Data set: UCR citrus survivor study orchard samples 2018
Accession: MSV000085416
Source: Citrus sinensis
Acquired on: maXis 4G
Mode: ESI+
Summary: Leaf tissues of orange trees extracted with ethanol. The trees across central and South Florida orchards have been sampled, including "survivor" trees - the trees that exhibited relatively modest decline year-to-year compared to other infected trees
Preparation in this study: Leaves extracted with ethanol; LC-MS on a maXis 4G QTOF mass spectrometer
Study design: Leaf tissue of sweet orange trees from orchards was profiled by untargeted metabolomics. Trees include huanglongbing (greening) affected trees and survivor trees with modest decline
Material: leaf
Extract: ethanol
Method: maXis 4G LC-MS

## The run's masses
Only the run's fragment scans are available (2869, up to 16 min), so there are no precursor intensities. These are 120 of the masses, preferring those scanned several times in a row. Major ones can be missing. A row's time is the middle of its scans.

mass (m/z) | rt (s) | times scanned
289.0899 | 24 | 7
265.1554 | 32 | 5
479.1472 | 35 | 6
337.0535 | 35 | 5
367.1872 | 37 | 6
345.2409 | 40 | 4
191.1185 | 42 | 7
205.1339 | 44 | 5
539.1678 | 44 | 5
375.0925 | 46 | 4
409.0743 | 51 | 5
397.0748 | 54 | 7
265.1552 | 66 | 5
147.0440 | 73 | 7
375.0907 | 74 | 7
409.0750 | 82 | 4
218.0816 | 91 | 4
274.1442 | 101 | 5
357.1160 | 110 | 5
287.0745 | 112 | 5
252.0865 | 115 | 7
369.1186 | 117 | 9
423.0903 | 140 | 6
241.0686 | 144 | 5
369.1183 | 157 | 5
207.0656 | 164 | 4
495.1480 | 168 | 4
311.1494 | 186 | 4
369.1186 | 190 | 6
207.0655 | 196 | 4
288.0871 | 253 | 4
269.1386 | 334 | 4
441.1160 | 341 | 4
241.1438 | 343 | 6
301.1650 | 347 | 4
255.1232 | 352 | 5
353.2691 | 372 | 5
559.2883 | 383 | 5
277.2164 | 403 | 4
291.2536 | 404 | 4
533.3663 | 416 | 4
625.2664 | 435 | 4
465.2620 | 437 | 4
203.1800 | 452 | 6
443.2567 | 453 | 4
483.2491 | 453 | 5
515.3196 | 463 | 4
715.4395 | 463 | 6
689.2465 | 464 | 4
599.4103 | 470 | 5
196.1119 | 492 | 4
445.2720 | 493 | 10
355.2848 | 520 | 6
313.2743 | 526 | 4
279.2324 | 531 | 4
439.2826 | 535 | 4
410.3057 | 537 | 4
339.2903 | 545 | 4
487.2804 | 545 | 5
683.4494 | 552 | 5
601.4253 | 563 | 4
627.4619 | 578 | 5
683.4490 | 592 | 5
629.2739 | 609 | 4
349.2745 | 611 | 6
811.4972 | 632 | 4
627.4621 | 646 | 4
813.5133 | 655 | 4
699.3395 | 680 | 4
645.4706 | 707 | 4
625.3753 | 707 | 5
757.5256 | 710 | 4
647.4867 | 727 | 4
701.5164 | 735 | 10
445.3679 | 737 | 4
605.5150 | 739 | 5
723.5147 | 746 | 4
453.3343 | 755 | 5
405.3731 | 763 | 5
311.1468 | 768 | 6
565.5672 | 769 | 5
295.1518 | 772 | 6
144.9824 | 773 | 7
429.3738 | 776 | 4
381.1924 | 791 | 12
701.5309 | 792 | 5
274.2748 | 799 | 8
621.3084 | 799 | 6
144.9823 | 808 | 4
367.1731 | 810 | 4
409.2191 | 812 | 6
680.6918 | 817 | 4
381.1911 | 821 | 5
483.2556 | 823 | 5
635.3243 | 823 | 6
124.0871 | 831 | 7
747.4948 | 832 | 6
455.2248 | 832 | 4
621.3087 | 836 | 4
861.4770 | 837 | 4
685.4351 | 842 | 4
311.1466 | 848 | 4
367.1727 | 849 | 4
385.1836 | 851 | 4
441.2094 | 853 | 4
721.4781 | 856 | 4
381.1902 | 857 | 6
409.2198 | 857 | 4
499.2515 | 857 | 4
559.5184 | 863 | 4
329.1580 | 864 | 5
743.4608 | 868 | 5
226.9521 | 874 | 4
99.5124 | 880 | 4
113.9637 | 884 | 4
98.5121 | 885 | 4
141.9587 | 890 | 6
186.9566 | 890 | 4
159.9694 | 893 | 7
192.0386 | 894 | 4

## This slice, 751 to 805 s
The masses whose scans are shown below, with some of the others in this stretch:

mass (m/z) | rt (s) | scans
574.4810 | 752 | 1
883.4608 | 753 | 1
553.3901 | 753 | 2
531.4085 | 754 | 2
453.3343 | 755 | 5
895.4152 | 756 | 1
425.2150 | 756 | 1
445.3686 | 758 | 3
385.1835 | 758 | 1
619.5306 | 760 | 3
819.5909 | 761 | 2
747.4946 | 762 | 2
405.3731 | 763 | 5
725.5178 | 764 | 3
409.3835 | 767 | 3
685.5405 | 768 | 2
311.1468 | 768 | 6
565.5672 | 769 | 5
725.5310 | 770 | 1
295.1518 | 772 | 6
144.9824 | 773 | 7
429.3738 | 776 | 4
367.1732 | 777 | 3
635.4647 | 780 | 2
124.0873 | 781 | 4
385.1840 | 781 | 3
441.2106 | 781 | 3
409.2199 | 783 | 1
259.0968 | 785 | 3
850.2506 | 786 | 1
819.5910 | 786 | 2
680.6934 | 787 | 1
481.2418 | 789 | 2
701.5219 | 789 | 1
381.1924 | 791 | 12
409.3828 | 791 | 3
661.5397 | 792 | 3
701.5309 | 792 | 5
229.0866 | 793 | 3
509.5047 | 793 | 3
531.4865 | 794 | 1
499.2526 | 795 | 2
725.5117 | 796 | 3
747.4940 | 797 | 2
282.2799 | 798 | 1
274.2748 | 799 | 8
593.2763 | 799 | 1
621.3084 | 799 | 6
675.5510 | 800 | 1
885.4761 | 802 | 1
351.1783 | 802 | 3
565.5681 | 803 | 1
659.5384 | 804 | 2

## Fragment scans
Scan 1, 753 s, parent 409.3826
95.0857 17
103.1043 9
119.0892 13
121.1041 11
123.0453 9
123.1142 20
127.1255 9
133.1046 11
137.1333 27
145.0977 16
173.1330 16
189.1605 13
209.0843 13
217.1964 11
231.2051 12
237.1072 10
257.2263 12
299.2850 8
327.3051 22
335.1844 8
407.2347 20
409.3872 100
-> Fragments with one fitting formula: 173.1330 C13H17+, 145.0977 C6H13N2O2+, 95.0857 C7H11+. Formula: undetermined. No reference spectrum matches.

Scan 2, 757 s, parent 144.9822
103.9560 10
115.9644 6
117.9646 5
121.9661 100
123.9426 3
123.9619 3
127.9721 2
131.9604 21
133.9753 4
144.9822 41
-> Reads as inorganic or metal-containing ion. (p = 0.80)

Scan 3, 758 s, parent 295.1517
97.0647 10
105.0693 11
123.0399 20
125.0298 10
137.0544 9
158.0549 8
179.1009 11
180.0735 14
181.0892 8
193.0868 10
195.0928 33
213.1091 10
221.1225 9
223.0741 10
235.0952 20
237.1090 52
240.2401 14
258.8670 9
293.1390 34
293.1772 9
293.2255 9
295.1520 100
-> Best ion formula, uncertain: C14H24NaO5+.

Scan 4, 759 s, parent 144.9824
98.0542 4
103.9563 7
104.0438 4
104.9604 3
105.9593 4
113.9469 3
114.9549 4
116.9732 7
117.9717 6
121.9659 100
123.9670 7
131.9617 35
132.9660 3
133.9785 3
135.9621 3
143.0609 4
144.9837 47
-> Reads as inorganic or metal-containing ion. (p = 0.80)

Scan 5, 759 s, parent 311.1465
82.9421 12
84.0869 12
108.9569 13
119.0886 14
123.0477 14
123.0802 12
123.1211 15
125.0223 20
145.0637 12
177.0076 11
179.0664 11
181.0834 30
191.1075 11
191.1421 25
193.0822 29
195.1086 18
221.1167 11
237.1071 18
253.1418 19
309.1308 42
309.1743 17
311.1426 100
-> Formula: undetermined. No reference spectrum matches.

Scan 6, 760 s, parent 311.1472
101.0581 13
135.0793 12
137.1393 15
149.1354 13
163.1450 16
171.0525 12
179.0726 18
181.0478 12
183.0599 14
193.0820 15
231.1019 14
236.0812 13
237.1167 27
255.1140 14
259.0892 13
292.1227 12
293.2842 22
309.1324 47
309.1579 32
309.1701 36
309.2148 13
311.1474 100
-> Best ion formula, uncertain: C14H24NaO6+. A better scan would help confirm this.

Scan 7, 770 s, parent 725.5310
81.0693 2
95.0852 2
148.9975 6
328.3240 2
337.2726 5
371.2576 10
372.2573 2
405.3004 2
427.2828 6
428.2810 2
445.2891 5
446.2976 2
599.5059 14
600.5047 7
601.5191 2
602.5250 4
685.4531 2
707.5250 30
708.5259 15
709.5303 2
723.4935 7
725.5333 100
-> Fragments with one fitting formula: 95.0852 C7H11+. Formula: undetermined. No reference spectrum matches.

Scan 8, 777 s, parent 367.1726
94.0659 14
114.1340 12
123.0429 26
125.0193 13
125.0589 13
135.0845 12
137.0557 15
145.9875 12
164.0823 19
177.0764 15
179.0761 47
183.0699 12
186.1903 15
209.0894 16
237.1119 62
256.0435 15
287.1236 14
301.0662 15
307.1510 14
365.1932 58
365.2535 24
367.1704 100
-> Neutral losses: C2H4O2 to 307.1510. Formula: undetermined. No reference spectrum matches.

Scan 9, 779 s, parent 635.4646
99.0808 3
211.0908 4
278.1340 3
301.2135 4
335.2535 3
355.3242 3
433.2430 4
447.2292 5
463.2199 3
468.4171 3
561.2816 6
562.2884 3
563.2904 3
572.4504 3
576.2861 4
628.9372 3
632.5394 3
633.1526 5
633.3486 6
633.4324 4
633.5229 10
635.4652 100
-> Fragments with one fitting formula: 99.0808 C6H11O+. Formula: undetermined. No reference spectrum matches.

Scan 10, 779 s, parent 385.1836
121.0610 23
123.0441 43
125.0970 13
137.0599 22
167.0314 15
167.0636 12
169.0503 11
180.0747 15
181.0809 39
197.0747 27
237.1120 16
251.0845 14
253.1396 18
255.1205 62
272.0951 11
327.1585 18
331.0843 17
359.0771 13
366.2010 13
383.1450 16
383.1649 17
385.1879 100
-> Fragments with one fitting formula: 123.0441 C7H7O2+. Formula: undetermined. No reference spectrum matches.

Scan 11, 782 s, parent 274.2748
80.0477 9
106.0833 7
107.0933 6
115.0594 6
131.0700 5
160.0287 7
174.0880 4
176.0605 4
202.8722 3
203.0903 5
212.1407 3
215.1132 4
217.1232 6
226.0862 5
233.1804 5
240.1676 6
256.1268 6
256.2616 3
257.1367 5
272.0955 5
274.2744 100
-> Best ion formula, uncertain: C16H36NO2+. A better scan would help confirm this.

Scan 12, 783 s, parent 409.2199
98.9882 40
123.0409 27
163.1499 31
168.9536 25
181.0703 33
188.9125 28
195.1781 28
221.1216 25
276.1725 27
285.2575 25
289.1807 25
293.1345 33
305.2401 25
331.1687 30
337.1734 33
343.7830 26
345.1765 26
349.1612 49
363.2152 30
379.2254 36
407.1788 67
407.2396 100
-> Neutral losses: CH2O2 to 363.2152. Formula: undetermined. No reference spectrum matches.

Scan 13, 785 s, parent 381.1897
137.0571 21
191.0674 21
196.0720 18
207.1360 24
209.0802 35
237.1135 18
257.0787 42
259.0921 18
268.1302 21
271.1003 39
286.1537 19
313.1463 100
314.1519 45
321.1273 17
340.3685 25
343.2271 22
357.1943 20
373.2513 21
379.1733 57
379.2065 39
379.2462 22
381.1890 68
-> Best ion formula, uncertain: C20H29O7+. A better scan would help confirm this.

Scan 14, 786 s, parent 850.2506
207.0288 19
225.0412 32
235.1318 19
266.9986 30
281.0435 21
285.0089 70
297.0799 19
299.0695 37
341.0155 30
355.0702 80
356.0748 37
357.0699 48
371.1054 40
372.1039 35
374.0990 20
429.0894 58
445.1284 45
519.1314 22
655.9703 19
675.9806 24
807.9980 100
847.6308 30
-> Reads as siloxane background ion. A better scan would help confirm this. (p = 0.93)

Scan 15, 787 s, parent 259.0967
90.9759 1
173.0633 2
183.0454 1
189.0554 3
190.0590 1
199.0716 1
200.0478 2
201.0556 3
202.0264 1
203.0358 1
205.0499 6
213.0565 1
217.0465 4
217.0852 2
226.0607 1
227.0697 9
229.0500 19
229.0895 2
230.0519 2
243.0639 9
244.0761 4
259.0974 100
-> Ion formula C15H15O4+; adduct and structure open. A better scan would help confirm this. (p = 0.98).
Structure candidates for C15H14O4 [M+H]+, most likely first:
  4-methoxy-8,8-dimethylpyrano[2,3-f]chromen-2-one, COc1cc(=O)oc2c3c(ccc12)OC(C)(C)C=C3: 0.07
  Xanthoxyletin, COc1c2c(cc3oc(=O)ccc13)OC(C)(C)C=C2: 0.05
  5-Methoxyseselin, COc1cc2c(c3oc(=O)ccc13)C=CC(C)(C)O2: 0.05
  Alloxanthoxyletin, COc1cc2oc(=O)ccc2c2c1C=CC(C)(C)O2: 0.05
  something else: 0.78
Annotated peaks:
  189.0554 C11H9O3+ (loss of C4H6O)
  201.0556 C12H9O3+ (loss of C3H6O)
  205.0499 C11H9O4+ (loss of C4H6)
  217.0852 C13H13O3+ (loss of C2H2O)
  227.0697 C14H11O3+ (loss of CH4O)
  229.0500 C13H9O4+ (loss of C2H6)
  259.0974 precursor

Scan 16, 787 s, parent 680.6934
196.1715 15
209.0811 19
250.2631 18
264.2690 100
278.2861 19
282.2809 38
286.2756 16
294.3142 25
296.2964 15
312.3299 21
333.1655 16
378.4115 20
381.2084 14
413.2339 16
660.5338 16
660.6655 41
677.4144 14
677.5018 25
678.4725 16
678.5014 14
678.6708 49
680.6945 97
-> Tentatively the lipid Cer 44:0;O2 (C44H89NO3, [M+H]+).

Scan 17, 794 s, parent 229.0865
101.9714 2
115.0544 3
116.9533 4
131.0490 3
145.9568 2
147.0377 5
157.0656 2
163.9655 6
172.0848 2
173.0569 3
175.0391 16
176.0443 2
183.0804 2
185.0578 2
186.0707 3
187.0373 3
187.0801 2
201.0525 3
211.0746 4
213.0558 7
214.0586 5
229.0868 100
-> Ion C14H13O3+, likely [M+H]+ of C14H12O3; structure open.

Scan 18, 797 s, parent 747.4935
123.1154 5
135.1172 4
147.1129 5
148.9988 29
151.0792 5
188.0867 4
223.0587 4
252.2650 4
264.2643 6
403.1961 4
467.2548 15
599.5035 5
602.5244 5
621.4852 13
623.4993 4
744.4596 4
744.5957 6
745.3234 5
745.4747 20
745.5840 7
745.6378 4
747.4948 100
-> Best ion formula, uncertain: C41H73NaO8P+.

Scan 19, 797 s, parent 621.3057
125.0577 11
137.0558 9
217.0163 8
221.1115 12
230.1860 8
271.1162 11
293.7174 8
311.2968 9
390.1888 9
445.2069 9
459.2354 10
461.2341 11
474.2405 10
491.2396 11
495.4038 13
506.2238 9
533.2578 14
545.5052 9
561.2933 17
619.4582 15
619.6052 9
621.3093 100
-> Best ion formula, uncertain: C37H41N4O5+. A better scan would help confirm this.

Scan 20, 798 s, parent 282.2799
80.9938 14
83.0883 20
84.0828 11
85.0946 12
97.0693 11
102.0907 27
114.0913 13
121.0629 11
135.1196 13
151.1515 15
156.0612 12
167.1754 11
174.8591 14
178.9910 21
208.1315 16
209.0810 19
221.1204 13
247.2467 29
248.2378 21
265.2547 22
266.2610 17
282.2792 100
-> Best ion formula, uncertain: C18H36NO+.

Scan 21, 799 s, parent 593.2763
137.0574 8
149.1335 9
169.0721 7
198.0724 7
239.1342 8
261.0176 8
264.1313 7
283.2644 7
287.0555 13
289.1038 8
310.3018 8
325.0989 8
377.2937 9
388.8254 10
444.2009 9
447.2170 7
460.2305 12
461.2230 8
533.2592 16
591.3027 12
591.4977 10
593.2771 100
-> Best ion formula, uncertain: C35H37N4O5+. A better scan would help confirm this.

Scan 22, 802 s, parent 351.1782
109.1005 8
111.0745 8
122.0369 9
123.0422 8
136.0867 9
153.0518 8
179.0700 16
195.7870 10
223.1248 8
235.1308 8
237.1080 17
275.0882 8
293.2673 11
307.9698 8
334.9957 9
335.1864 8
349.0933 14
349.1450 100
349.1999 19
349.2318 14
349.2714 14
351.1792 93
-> Best ion formula, uncertain: C17H28NaO6+. A better scan would help confirm this.

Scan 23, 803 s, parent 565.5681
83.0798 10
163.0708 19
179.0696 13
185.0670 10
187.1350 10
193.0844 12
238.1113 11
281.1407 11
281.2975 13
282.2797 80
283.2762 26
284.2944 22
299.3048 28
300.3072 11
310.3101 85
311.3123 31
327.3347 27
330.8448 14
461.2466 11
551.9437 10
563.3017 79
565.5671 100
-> Ion C36H73N2O2+, likely [M+H]+ of C36H72N2O2; structure open.

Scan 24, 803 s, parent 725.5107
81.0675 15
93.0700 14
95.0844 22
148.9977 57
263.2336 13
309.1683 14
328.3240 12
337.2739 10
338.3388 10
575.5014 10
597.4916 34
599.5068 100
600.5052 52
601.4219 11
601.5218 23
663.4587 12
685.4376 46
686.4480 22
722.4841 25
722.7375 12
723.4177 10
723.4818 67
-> Best ion formula, uncertain: C41H74O8P+. A better scan would help confirm this.

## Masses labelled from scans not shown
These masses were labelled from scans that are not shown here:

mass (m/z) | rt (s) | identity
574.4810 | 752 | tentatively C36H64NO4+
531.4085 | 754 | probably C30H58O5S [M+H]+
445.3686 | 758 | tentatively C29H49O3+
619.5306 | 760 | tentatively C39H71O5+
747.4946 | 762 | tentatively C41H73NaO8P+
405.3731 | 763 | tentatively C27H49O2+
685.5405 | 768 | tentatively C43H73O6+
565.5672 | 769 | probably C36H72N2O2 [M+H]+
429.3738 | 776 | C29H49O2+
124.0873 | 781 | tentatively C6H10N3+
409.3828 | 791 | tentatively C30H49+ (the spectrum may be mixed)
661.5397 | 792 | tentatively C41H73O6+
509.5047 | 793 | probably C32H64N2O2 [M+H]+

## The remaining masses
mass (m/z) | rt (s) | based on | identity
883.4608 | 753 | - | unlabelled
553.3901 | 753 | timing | probably [M+Na]+ of the molecule that gives 531.4085 (C30H58O5S)
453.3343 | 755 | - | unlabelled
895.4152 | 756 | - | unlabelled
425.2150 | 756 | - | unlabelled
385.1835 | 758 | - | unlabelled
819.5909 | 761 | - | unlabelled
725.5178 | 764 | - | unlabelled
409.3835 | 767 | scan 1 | unlabelled
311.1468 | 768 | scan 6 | tentatively C14H24NaO6+
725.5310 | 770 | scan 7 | unlabelled
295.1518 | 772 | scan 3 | tentatively C14H24NaO5+
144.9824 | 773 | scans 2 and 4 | probably an inorganic or metal-containing ion
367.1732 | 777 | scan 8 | unlabelled
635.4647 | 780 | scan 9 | unlabelled
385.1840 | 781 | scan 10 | unlabelled
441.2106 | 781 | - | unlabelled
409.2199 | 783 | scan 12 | unlabelled
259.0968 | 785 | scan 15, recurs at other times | probably C15H15O4+ (perhaps background, or a peak's tail)
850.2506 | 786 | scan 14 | probably a siloxane background ion
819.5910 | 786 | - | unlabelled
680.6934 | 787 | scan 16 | tentatively Cer 44:0;O2, C44H89NO3 [M+H]+
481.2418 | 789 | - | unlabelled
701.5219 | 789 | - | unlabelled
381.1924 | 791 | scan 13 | tentatively C20H29O7+
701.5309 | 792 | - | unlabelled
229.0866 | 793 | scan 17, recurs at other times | probably C14H12O3 [M+H]+ (perhaps background, or a peak's tail)
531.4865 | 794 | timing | probably [M+Na]+ of the molecule that gives 509.5047 (C32H64N2O2)
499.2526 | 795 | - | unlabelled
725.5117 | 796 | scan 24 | tentatively C41H74O8P+
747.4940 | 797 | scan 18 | tentatively C41H73NaO8P+
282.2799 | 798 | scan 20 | tentatively C18H36NO+
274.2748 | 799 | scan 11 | tentatively C16H36NO2+
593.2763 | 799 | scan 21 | tentatively C35H37N4O5+
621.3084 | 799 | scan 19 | tentatively C37H41N4O5+
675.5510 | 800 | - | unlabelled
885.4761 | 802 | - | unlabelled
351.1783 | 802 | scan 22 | tentatively C17H28NaO6+
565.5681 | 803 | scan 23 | probably C36H72N2O2 [M+H]+
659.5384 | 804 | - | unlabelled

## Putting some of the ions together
- At 754 s, 2 masses probably come from one molecule, C30H58O5S: 531.4085 [M+H]+ and 553.3901 [M+Na]+.
- At 793 s, 2 masses probably come from one molecule, C32H64N2O2: 509.5047 [M+H]+ and 531.4865 [M+Na]+.